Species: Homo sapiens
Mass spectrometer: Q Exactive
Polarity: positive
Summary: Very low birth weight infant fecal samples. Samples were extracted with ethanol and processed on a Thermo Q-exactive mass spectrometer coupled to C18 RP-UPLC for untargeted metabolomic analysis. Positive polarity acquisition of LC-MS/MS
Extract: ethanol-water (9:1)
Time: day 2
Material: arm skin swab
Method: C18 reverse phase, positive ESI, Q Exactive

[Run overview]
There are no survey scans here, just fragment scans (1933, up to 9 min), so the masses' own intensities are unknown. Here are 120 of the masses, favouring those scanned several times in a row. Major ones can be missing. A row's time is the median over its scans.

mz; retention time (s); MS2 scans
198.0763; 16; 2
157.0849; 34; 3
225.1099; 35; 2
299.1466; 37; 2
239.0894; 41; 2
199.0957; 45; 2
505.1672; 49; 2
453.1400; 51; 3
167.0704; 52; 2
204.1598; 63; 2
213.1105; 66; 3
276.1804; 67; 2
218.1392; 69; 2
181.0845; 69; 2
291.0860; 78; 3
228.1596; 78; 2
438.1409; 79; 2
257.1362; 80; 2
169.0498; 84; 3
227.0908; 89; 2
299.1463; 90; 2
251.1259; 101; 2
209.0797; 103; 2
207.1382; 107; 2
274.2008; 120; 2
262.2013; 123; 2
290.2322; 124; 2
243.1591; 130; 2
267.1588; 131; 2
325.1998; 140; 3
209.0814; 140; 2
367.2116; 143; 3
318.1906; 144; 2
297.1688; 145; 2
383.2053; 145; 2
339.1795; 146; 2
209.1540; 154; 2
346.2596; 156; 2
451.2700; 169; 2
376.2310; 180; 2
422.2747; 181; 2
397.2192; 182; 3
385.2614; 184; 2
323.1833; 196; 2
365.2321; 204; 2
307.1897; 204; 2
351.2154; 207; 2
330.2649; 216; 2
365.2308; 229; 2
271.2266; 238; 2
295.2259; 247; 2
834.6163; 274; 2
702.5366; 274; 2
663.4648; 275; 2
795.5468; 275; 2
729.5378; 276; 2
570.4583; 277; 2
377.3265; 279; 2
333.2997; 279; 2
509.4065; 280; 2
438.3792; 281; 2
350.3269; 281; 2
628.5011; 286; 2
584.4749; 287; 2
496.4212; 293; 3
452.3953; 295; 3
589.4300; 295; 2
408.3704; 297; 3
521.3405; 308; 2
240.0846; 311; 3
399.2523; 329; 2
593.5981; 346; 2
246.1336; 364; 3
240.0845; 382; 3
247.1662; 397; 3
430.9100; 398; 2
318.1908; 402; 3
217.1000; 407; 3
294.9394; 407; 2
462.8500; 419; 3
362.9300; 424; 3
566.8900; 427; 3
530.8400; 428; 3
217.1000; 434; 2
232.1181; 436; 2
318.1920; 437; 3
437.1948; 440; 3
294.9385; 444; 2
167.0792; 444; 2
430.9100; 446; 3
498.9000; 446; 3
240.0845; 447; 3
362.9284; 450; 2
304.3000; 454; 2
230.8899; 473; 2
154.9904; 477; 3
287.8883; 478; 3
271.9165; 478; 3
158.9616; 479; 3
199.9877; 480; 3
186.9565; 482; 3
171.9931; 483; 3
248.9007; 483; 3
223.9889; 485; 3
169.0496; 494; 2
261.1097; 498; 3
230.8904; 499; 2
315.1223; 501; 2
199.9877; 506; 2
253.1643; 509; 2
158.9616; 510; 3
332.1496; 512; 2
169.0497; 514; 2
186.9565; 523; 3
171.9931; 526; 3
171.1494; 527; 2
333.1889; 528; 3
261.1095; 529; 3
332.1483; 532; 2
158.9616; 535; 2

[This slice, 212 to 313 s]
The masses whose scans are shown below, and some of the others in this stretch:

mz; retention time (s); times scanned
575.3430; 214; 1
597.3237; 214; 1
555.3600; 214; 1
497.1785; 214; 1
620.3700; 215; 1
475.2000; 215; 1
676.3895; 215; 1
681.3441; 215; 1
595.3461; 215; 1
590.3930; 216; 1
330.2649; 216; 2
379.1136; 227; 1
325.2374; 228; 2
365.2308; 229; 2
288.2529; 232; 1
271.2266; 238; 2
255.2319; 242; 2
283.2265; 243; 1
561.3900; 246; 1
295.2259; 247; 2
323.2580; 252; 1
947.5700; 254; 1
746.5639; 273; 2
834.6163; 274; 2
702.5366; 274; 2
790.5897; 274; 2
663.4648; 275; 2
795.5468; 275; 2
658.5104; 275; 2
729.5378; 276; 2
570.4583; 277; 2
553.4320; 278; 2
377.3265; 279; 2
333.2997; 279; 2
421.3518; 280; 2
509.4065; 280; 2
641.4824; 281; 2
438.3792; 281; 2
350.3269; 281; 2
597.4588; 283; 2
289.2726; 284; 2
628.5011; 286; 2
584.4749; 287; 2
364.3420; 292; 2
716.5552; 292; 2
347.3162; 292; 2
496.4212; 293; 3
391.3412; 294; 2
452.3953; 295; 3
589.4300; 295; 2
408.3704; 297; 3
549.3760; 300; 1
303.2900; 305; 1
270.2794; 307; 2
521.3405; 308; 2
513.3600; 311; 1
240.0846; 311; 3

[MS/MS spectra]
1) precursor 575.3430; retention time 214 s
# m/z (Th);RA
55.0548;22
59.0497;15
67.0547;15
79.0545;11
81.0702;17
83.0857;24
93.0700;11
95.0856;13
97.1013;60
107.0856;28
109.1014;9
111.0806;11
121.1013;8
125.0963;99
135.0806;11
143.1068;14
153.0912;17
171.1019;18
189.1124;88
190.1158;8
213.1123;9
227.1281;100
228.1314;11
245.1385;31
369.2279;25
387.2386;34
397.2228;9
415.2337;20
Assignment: Ion formula probably C29H51O11+.
Peak formulas, by exact mass: m/z 55.0548 C4H7+ | m/z 59.0497 C3H7O+ | m/z 67.0547 C5H7+ | m/z 79.0545 C6H7+ | m/z 81.0702 C6H9+ | m/z 83.0857 C6H11+ | m/z 93.0700 C7H9+ | m/z 95.0856 C7H11+ | m/z 97.1013 C7H13+ | m/z 107.0856 C8H11+ | m/z 109.1014 C8H13+ | m/z 111.0806 C7H11O+ | m/z 121.1013 C9H13+ | m/z 135.0806 C9H11O+ | m/z 143.1068 C8H15O2+ | m/z 153.0912 C9H13O2+ | m/z 171.1019 C9H15O3+ | m/z 189.1124 C9H17O4+ | m/z 213.1123 C11H17O4+ | m/z 227.1281 C12H19O4+ | m/z 245.1385 C12H21O5+ | m/z 369.2279 C20H33O6+ | m/z 387.2386 C20H35O7+ | m/z 397.2228 C21H33O7+ | m/z 415.2337 C21H35O8+

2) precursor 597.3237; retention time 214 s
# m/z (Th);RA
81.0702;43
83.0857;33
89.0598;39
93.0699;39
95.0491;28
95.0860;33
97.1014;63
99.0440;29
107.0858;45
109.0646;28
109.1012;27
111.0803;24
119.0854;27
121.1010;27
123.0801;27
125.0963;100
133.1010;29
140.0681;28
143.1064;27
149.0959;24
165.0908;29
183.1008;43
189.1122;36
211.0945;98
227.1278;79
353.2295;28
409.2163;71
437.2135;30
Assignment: Ion formula probably C29H50NaO11+.
Peak formulas, by exact mass: m/z 81.0702 C6H9+ | m/z 83.0857 C6H11+ | m/z 89.0598 C4H9O2+ | m/z 93.0699 C7H9+ | m/z 95.0491 C6H7O+ | m/z 95.0860 C7H11+ | m/z 97.1014 C7H13+ | m/z 99.0440 C5H7O2+ | m/z 107.0858 C8H11+ | m/z 109.0646 C7H9O+ | m/z 109.1012 C8H13+ | m/z 111.0803 C7H11O+ | m/z 119.0854 C9H11+ | m/z 121.1010 C9H13+ | m/z 133.1010 C10H13+ | m/z 143.1064 C8H15O2+ | m/z 149.0959 C10H13O+ | m/z 165.0908 C10H13O2+ | m/z 183.1008 C10H15O3+ | m/z 189.1122 C9H17O4+ | m/z 211.0945 C9H16NaO4+ | m/z 227.1278 C12H19O4+ | m/z 353.2295 C18H34NaO5+ | m/z 437.2135 C21H34NaO8+

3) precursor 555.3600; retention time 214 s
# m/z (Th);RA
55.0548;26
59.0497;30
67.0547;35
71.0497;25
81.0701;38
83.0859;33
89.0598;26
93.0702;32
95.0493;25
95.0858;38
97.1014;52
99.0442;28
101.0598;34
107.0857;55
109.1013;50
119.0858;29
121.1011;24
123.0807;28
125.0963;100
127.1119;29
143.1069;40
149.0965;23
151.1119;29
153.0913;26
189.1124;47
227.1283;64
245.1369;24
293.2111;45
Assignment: Low-mass fragments fit 149.0965 C10H13O+, 121.1011 C9H13+, 119.0858 C9H11+, 109.1013 C8H13+, 107.0857 C8H11+, 97.1014 C7H13+, 95.0858 C7H11+, 95.0493 C6H7O+, 93.0702 C7H9+, 89.0598 C4H9O2+, 83.0859 C6H11+, 81.0701 C6H9+, 71.0497 C4H7O+, 67.0547 C5H7+, 59.0497 C3H7O+, 55.0548 C4H7+. Often a marker: 89.0598 (polyethylene glycol unit); isomers are possible. Ranked ion formulas (unconfirmed): C34H52O4P+, score 0.23. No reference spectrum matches.

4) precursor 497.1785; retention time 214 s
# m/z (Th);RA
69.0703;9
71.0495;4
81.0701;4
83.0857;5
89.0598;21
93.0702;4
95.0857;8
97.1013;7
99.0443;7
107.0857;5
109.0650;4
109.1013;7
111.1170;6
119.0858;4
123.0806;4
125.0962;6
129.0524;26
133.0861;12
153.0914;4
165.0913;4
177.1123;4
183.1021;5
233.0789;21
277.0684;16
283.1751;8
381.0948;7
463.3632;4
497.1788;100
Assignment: C25H30NaO9+; most likely C25H30O9 as [M+Na]+. No structure assigned. A better scan would help confirm this.
Peak formulas, by exact mass: m/z 69.0703 C5H9+ | m/z 71.0495 C4H7O+ | m/z 81.0701 C6H9+ | m/z 83.0857 C6H11+ | m/z 89.0598 C4H9O2+ | m/z 93.0702 C7H9+ | m/z 95.0857 C7H11+ | m/z 97.1013 C7H13+ | m/z 99.0443 C5H7O2+ | m/z 107.0857 C8H11+ | m/z 109.0650 C7H9O+ | m/z 109.1013 C8H13+ | m/z 111.1170 C8H15+ | m/z 119.0858 C9H11+ | m/z 129.0524 C4H10NaO3+ | m/z 133.0861 C6H13O3+ | m/z 153.0914 C9H13O2+ | m/z 165.0913 C10H13O2+ | m/z 177.1123 C8H17O4+ | m/z 183.1021 C10H15O3+ | m/z 233.0789 C11H14NaO4+ | m/z 277.0684 C12H14NaO6+ | m/z 381.0948 C19H18NaO7+ | m/z 497.1788 C25H30NaO9+ (precursor)

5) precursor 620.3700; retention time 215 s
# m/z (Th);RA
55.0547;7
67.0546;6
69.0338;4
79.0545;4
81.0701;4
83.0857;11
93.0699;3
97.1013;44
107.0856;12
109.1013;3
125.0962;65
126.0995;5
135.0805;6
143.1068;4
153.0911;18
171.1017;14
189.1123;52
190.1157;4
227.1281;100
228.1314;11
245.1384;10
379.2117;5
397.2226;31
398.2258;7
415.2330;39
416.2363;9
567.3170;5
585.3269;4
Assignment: Low-mass fragments fit 107.0856 C8H11+, 97.1013 C7H13+, 83.0857 C6H11+, 67.0546 C5H7+, 55.0547 C4H7+. No formula scored well. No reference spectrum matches.

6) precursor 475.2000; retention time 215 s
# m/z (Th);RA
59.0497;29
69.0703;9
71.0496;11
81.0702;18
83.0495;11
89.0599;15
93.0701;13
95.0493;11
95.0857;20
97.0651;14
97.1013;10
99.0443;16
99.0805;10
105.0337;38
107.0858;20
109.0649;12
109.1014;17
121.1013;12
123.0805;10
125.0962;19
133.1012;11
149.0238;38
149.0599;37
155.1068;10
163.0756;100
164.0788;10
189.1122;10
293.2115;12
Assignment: C25H31O9+; most likely C25H30O9 as [M+H]+. No structure assigned.
Structure candidates for C25H30O9 [M+H]+, most likely first: O=C(OCCOCCOCCOCCOCCOC(=O)c1ccccc1)C(=O)c1ccccc1, p=0.16 | something else, p=0.84
Peak formulas, by exact mass: m/z 59.0497 C3H7O+ | m/z 69.0703 C5H9+ | m/z 71.0496 C4H7O+ | m/z 81.0702 C6H9+ | m/z 83.0495 C5H7O+ | m/z 89.0599 C4H9O2+ | m/z 93.0701 C7H9+ | m/z 95.0493 C6H7O+ | m/z 95.0857 C7H11+ | m/z 97.0651 C6H9O+ | m/z 97.1013 C7H13+ | m/z 99.0443 C5H7O2+ | m/z 99.0805 C6H11O+ | m/z 105.0337 C7H5O+ | m/z 107.0858 C8H11+ | m/z 109.0649 C7H9O+ | m/z 109.1014 C8H13+ | m/z 121.1013 C9H13+ | m/z 133.1012 C10H13+ | m/z 149.0238 C8H5O3+ | m/z 149.0599 C9H9O2+ | m/z 155.1068 C9H15O2+ | m/z 163.0756 C10H11O2+ | m/z 189.1122 C9H17O4+

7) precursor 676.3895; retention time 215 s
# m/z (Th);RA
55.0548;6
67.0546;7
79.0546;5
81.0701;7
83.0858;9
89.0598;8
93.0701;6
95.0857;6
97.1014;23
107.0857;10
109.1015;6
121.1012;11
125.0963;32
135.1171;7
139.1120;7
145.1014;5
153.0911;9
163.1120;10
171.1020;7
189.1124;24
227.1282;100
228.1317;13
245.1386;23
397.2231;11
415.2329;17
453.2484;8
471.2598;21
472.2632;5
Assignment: Low-mass fragments fit 171.1020 C9H15O3+, 163.1120 C11H15O+, 145.1014 C11H13+, 139.1120 C9H15O+, 135.1171 C10H15+, 121.1012 C9H13+, 109.1015 C8H13+, 107.0857 C8H11+, 97.1014 C7H13+, 95.0857 C7H11+, 93.0701 C7H9+, 89.0598 C4H9O2+, 83.0858 C6H11+, 81.0701 C6H9+, 67.0546 C5H7+, 55.0548 C4H7+. Ranked ion formulas (unconfirmed): C33H58NO13+, score 0.38. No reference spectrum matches.

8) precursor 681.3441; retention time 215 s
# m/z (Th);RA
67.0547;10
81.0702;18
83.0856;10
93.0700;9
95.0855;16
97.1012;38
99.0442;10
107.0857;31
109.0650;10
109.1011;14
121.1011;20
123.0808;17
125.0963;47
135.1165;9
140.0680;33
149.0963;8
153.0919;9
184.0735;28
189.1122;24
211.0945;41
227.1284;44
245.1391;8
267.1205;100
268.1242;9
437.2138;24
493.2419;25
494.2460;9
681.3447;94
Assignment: Low-mass fragments fit 153.0919 C9H13O2+, 135.1165 C10H15+, 121.1011 C9H13+, 109.1011 C8H13+, 109.0650 C7H9O+, 107.0857 C8H11+, 99.0442 C5H7O2+, 97.1012 C7H13+, 95.0855 C7H11+, 93.0700 C7H9+, 83.0856 C6H11+, 81.0702 C6H9+, 67.0547 C5H7+. Ranked ion formulas (unconfirmed): C33H54NaO13+, score 0.09. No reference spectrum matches.

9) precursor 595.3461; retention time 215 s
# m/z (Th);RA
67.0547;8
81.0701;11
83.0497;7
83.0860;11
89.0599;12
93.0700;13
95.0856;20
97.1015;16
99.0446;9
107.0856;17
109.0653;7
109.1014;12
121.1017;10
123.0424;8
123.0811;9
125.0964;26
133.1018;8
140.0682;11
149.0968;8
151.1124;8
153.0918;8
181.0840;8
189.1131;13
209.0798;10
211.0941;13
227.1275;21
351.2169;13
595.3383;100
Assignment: Low-mass fragments fit 153.0918 C9H13O2+, 151.1124 C10H15O+, 149.0968 C10H13O+, 133.1018 C10H13+, 121.1017 C9H13+, 109.1014 C8H13+, 109.0653 C7H9O+, 107.0856 C8H11+, 99.0446 C5H7O2+, 97.1015 C7H13+, 95.0856 C7H11+, 93.0700 C7H9+, 89.0599 C4H9O2+, 83.0860 C6H11+, 83.0497 C5H7O+, 81.0701 C6H9+, 67.0547 C5H7+. Often a marker: 89.0599 (polyethylene glycol unit); isomers are possible. Ranked ion formulas (unconfirmed): C30H52NaO10+, score 0.09. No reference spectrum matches.

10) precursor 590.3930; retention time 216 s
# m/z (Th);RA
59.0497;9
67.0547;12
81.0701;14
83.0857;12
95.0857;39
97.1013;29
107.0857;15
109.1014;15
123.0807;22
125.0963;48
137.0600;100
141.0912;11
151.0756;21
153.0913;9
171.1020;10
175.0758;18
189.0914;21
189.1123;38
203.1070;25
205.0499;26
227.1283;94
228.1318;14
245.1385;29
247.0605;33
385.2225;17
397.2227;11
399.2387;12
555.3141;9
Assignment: Ion formula probably C30H56NO10+. This ion alone may not settle the call.
Peak formulas, by exact mass: m/z 59.0497 C3H7O+ | m/z 67.0547 C5H7+ | m/z 81.0701 C6H9+ | m/z 83.0857 C6H11+ | m/z 95.0857 C7H11+ | m/z 97.1013 C7H13+ | m/z 107.0857 C8H11+ | m/z 109.1014 C8H13+ | m/z 137.0600 C8H9O2+ | m/z 141.0912 C8H13O2+ | m/z 151.0756 C9H11O2+ | m/z 153.0913 C9H13O2+ | m/z 171.1020 C9H15O3+ | m/z 175.0758 C11H11O2+ | m/z 189.0914 C12H13O2+ | m/z 189.1123 C9H17O4+ | m/z 203.1070 C13H15O2+ | m/z 205.0499 C11H9O4+ | m/z 227.1283 C12H19O4+ | m/z 245.1385 C12H21O5+ | m/z 247.0605 C13H11O5+ | m/z 385.2225 C20H33O7+ | m/z 399.2387 C21H35O7+

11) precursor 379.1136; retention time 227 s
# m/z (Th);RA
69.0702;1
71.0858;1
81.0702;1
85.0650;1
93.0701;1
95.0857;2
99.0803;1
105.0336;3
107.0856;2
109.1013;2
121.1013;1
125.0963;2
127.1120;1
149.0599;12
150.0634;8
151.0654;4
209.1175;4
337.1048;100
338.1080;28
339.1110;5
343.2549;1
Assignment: C20H20NaO6+; most likely C20H20O6 as [M+Na]+. No structure assigned.
Peak formulas, by exact mass: m/z 149.0599 C9H9O2+ | m/z 209.1175 C12H17O3+ | m/z 337.1048 C18H18NaO5+ (C2H2O lost)

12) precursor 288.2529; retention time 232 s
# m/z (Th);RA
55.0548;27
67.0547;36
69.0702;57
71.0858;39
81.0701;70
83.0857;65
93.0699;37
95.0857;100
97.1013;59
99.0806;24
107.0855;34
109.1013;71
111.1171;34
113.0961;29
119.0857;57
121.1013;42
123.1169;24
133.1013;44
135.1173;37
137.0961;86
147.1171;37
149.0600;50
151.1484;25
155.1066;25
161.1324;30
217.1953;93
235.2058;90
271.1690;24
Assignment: C16H34NO3+; most likely C16H30O3 as [M+NH4]+. No structure assigned.
Peak formulas, by exact mass: m/z 55.0548 C4H7+ | m/z 67.0547 C5H7+ | m/z 69.0702 C5H9+ | m/z 71.0858 C5H11+ | m/z 81.0701 C6H9+ | m/z 83.0857 C6H11+ | m/z 93.0699 C7H9+ | m/z 95.0857 C7H11+ | m/z 97.1013 C7H13+ | m/z 99.0806 C6H11O+ | m/z 107.0855 C8H11+ | m/z 109.1013 C8H13+ | m/z 111.1171 C8H15+ | m/z 113.0961 C7H13O+ | m/z 119.0857 C9H11+ | m/z 121.1013 C9H13+ | m/z 123.1169 C9H15+ | m/z 133.1013 C10H13+ | m/z 135.1173 C10H15+ | m/z 137.0961 C9H13O+ | m/z 147.1171 C11H15+ | m/z 151.1484 C11H19+ | m/z 155.1066 C9H15O2+ | m/z 217.1953 C16H25+ | m/z 235.2058 C16H27O+ (2 H2O + NH3 lost)

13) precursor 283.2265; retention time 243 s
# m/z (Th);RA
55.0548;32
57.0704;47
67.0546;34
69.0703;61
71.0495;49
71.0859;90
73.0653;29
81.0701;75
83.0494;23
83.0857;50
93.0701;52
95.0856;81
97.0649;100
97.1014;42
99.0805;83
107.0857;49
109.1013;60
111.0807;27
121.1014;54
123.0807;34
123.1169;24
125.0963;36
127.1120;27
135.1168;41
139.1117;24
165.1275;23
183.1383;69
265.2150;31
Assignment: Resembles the [M+H]+ spectrum of FA 14:1 (m/z 227.2006); the precursor differs by +C3H4O. 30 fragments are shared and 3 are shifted. Likely C17H30O3, observed as [M+H]+. The link is tentative.
Peak formulas, by exact mass: m/z 55.0548 C4H7+ | m/z 57.0704 C4H9+ | m/z 67.0546 C5H7+ | m/z 69.0703 C5H9+ | m/z 71.0495 C4H7O+ | m/z 71.0859 C5H11+ | m/z 73.0653 C4H9O+ | m/z 81.0701 C6H9+ | m/z 83.0494 C5H7O+ | m/z 83.0857 C6H11+ | m/z 93.0701 C7H9+ | m/z 95.0856 C7H11+ | m/z 97.0649 C6H9O+ | m/z 97.1014 C7H13+ | m/z 99.0805 C6H11O+ | m/z 107.0857 C8H11+ | m/z 109.1013 C8H13+ | m/z 111.0807 C7H11O+ | m/z 121.1014 C9H13+ | m/z 123.1169 C9H15+ | m/z 127.1120 C8H15O+ | m/z 135.1168 C10H15+ | m/z 139.1117 C9H15O+ | m/z 165.1275 C11H17O+ | m/z 183.1383 C11H19O2+

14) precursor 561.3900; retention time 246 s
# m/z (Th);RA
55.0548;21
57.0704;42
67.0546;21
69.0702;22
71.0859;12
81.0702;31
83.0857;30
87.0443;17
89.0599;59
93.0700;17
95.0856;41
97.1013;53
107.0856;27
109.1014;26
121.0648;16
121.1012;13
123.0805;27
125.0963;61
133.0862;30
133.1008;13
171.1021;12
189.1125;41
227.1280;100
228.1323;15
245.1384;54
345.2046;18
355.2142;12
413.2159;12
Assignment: Low-mass fragments fit 171.1021 C9H15O3+, 133.1008 C10H13+, 133.0862 C6H13O3+, 121.1012 C9H13+, 109.1014 C8H13+, 107.0856 C8H11+, 97.1013 C7H13+, 95.0856 C7H11+, 93.0700 C7H9+, 89.0599 C4H9O2+, 87.0443 C4H7O2+, 83.0857 C6H11+, 81.0702 C6H9+, 71.0859 C5H11+, 69.0702 C5H9+, 67.0546 C5H7+, 57.0704 C4H9+, 55.0548 C4H7+. Often a marker: 133.0862 (polyethylene glycol unit), 89.0599 (polyethylene glycol unit); isomers are possible. No formula scored well. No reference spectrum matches.

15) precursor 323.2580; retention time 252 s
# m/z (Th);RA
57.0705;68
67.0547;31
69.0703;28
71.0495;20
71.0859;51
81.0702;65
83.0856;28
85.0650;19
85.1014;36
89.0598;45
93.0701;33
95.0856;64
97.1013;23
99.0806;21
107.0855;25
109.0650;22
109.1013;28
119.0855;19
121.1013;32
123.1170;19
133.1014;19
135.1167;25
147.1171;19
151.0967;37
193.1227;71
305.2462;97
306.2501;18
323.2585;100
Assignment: C20H35O3+; most likely C20H34O3 as [M+H]+. No structure assigned.
Peak formulas, by exact mass: m/z 57.0705 C4H9+ | m/z 67.0547 C5H7+ | m/z 69.0703 C5H9+ | m/z 71.0495 C4H7O+ | m/z 71.0859 C5H11+ | m/z 81.0702 C6H9+ | m/z 83.0856 C6H11+ | m/z 85.0650 C5H9O+ | m/z 85.1014 C6H13+ | m/z 93.0701 C7H9+ | m/z 95.0856 C7H11+ | m/z 97.1013 C7H13+ | m/z 99.0806 C6H11O+ | m/z 107.0855 C8H11+ | m/z 109.0650 C7H9O+ | m/z 109.1013 C8H13+ | m/z 119.0855 C9H11+ | m/z 121.1013 C9H13+ | m/z 123.1170 C9H15+ | m/z 133.1014 C10H13+ | m/z 135.1167 C10H15+ | m/z 147.1171 C11H15+ | m/z 193.1227 C12H17O2+ | m/z 323.2585 C20H35O3+ (precursor)

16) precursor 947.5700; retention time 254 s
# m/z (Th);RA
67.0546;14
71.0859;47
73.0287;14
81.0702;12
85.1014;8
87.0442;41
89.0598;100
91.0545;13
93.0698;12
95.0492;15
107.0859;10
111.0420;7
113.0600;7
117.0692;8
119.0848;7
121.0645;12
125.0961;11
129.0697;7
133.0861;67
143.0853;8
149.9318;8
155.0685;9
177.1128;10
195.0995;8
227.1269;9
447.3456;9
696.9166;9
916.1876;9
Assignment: Low-mass fragments fit 143.0853 C11H11+, 129.0697 C10H9+, 117.0692 C9H9+, 113.0600 C6H9O2+, 107.0859 C8H11+, 93.0698 C7H9+, 91.0545 C7H7+, 89.0598 C4H9O2+, 87.0442 C4H7O2+, 85.1014 C6H13+, 81.0702 C6H9+, 73.0287 C3H5O2+, 71.0859 C5H11+, 67.0546 C5H7+. Often a marker: 89.0598 (polyethylene glycol unit); isomers are possible. No formula scored well. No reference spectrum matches.

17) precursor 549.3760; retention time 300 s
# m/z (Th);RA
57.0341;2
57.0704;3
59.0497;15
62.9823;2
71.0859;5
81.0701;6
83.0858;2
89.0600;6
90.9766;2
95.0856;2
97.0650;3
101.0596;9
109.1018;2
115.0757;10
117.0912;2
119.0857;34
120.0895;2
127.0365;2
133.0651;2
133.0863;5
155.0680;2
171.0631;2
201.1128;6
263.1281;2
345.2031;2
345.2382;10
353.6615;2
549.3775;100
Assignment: C30H54NaO7+; most likely C30H54O7 as [M+Na]+. No structure assigned. This ion alone may not settle the call.
Peak formulas, by exact mass: m/z 57.0341 C3H5O+ | m/z 57.0704 C4H9+ | m/z 59.0497 C3H7O+ | m/z 71.0859 C5H11+ | m/z 81.0701 C6H9+ | m/z 83.0858 C6H11+ | m/z 95.0856 C7H11+ | m/z 97.0650 C6H9O+ | m/z 101.0596 C5H9O2+ | m/z 109.1018 C8H13+ | m/z 115.0757 C6H11O2+ | m/z 117.0912 C6H13O2+ | m/z 119.0857 C9H11+ | m/z 127.0365 C4H8NaO3+ | m/z 133.0651 C9H9O+ | m/z 155.0680 C6H12NaO3+ | m/z 171.0631 C6H12NaO4+ | m/z 201.1128 C10H17O4+ | m/z 263.1281 C15H19O4+ | m/z 345.2031 C19H30NaO4+ | m/z 549.3775 C30H54NaO7+ (precursor)

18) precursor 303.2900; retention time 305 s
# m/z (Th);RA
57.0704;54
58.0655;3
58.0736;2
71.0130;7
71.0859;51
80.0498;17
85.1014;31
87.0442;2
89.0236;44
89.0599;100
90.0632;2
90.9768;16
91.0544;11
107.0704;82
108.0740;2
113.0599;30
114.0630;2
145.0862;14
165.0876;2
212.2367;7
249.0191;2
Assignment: C18H39O3+; most likely C18H38O3 as [M+H]+. No structure assigned.
Structure candidates for C18H38O3 [M+H]+, most likely first: 2-(2-tetradecoxyethoxy)ethanol, CCCCCCCCCCCCCCOCCOCCO, p=0.37 | something else, p=0.63
Peak formulas, by exact mass: m/z 57.0704 C4H9+ | m/z 71.0859 C5H11+ | m/z 85.1014 C6H13+ | m/z 107.0704 C4H11O3+

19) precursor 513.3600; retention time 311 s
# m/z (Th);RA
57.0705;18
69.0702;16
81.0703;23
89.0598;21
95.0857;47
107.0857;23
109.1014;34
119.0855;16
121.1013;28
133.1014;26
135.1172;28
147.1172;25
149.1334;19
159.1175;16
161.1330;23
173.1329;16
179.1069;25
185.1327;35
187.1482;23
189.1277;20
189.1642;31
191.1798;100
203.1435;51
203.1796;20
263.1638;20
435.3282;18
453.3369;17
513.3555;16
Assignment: C32H49O5+ fits the precursor's mass; [M+H]+ of C32H48O5. Structure not assigned.
Peak formulas, by exact mass: m/z 57.0705 C4H9+ | m/z 69.0702 C5H9+ | m/z 81.0703 C6H9+ | m/z 95.0857 C7H11+ | m/z 107.0857 C8H11+ | m/z 109.1014 C8H13+ | m/z 119.0855 C9H11+ | m/z 121.1013 C9H13+ | m/z 133.1014 C10H13+ | m/z 135.1172 C10H15+ | m/z 147.1172 C11H15+ | m/z 149.1334 C11H17+ | m/z 159.1175 C12H15+ | m/z 161.1330 C12H17+ | m/z 173.1329 C13H17+ | m/z 179.1069 C11H15O2+ | m/z 185.1327 C14H17+ | m/z 187.1482 C14H19+ | m/z 189.1277 C13H17O+ | m/z 189.1642 C14H21+ | m/z 191.1798 C14H23+ | m/z 203.1435 C14H19O+ | m/z 203.1796 C15H23+ | m/z 263.1638 C16H23O3+ | m/z 435.3282 C30H43O2+ (C2H6O3 lost) | m/z 453.3369 C30H45O3+ (C2H4O2 lost) | m/z 513.3555 C32H49O5+ (precursor)

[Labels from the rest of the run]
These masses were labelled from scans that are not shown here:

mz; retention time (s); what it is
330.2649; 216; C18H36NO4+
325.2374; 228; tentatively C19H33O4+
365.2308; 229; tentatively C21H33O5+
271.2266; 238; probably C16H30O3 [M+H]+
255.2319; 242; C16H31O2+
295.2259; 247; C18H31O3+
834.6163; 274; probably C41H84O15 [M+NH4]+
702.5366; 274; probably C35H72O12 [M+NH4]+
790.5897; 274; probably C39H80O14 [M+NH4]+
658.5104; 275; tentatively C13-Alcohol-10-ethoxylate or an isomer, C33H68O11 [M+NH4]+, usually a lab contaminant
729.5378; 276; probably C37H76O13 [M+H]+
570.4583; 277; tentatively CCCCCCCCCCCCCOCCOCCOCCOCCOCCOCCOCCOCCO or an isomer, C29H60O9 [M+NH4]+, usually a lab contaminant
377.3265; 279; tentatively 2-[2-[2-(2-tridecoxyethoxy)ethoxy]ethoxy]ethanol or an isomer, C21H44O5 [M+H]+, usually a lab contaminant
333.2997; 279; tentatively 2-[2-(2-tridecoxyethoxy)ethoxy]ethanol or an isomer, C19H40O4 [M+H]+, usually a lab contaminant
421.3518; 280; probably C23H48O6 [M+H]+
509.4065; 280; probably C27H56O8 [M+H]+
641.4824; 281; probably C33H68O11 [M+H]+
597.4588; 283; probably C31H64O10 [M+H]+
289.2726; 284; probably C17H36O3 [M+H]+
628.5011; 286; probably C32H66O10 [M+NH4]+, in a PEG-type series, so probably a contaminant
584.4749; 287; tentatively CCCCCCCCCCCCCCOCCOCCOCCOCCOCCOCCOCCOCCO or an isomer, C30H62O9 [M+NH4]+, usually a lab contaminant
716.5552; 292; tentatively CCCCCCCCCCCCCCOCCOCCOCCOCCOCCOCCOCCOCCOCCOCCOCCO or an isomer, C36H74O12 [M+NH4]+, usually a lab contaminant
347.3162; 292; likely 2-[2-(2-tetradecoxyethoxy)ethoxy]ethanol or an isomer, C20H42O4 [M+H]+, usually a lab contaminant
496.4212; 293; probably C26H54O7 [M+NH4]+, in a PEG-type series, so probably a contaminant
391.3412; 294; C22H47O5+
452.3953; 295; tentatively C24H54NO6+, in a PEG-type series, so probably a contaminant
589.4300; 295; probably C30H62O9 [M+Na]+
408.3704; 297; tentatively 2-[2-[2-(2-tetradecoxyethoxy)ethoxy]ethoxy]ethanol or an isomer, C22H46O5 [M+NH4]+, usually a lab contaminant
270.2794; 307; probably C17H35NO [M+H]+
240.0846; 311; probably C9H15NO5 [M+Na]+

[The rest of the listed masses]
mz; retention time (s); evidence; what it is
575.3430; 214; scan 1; tentatively C29H51O11+
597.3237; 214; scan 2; tentatively C29H50NaO11+
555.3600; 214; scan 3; unknown
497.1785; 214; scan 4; probably C25H30O9 [M+Na]+
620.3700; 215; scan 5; unknown
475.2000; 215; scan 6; probably C25H30O9 [M+H]+
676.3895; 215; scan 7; unknown
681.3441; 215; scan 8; unknown
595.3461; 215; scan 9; unknown
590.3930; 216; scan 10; tentatively C30H56NO10+
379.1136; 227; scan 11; probably C20H20O6 [M+Na]+
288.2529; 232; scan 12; probably C16H30O3 [M+NH4]+
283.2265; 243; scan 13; probably C17H30O3 [M+H]+
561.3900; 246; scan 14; unknown
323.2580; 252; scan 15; probably C20H34O3 [M+H]+
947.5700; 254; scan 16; unknown
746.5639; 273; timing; probably [M+NH4]+ of the molecule that gives 729.5378 (C37H76O13)
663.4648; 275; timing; probably [M+Na]+ of the molecule that gives 658.5104 (tentatively C13-Alcohol-10-ethoxylate or an isomer), usually a lab contaminant
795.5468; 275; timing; probably [M+Na]+ of the molecule that gives 790.5897 (C39H80O14)
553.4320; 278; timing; probably [M+H]+ of the molecule that gives 570.4583 (tentatively CCCCCCCCCCCCCOCCOCCOCCOCCOCCOCCOCCOCCO or an isomer), usually a lab contaminant
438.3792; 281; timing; probably [M+NH4]+ of the molecule that gives 421.3518 (C23H48O6)
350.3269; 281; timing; probably [M+NH4]+ of the molecule that gives 333.2997 (tentatively 2-[2-(2-tridecoxyethoxy)ethoxy]ethanol or an isomer), usually a lab contaminant
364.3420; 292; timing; probably [M+NH4]+ of the molecule that gives 347.3162 (likely 2-[2-(2-tetradecoxyethoxy)ethoxy]ethanol or an isomer), usually a lab contaminant
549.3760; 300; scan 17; probably C30H54O7 [M+Na]+
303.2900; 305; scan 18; probably C18H38O3 [M+H]+
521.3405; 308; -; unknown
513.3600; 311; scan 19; probably C32H48O5 [M+H]+

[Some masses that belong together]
- At 274 s, 2 masses probably come from one molecule, C39H80O14: 790.5897 [M+NH4]+ and 795.5468 [M+Na]+.
- At 275 s, 2 masses probably come from one molecule, tentatively C13-Alcohol-10-ethoxylate or an isomer (C33H68O11), usually a lab contaminant: 658.5104 [M+NH4]+ and 663.4648 [M+Na]+.
- At 276 s, 2 masses probably come from one molecule, C37H76O13: 729.5378 [M+H]+ and 746.5639 [M+NH4]+.
- At 277 s, 2 masses probably come from one molecule, tentatively CCCCCCCCCCCCCOCCOCCOCCOCCOCCOCCOCCOCCO or an isomer (C29H60O9), usually a lab contaminant: 570.4583 [M+NH4]+ and 553.4320 [M+H]+.
- At 279 s, 2 masses probably come from one molecule, tentatively 2-[2-(2-tridecoxyethoxy)ethoxy]ethanol or an isomer (C19H40O4), usually a lab contaminant: 333.2997 [M+H]+ and 350.3269 [M+NH4]+.
- At 280 s, 2 masses probably come from one molecule, C23H48O6: 421.3518 [M+H]+ and 438.3792 [M+NH4]+.
- At 292 s, 2 masses probably come from one molecule, likely 2-[2-(2-tetradecoxyethoxy)ethoxy]ethanol or an isomer (C20H42O4), usually a lab contaminant: 347.3162 [M+H]+ and 364.3420 [M+NH4]+.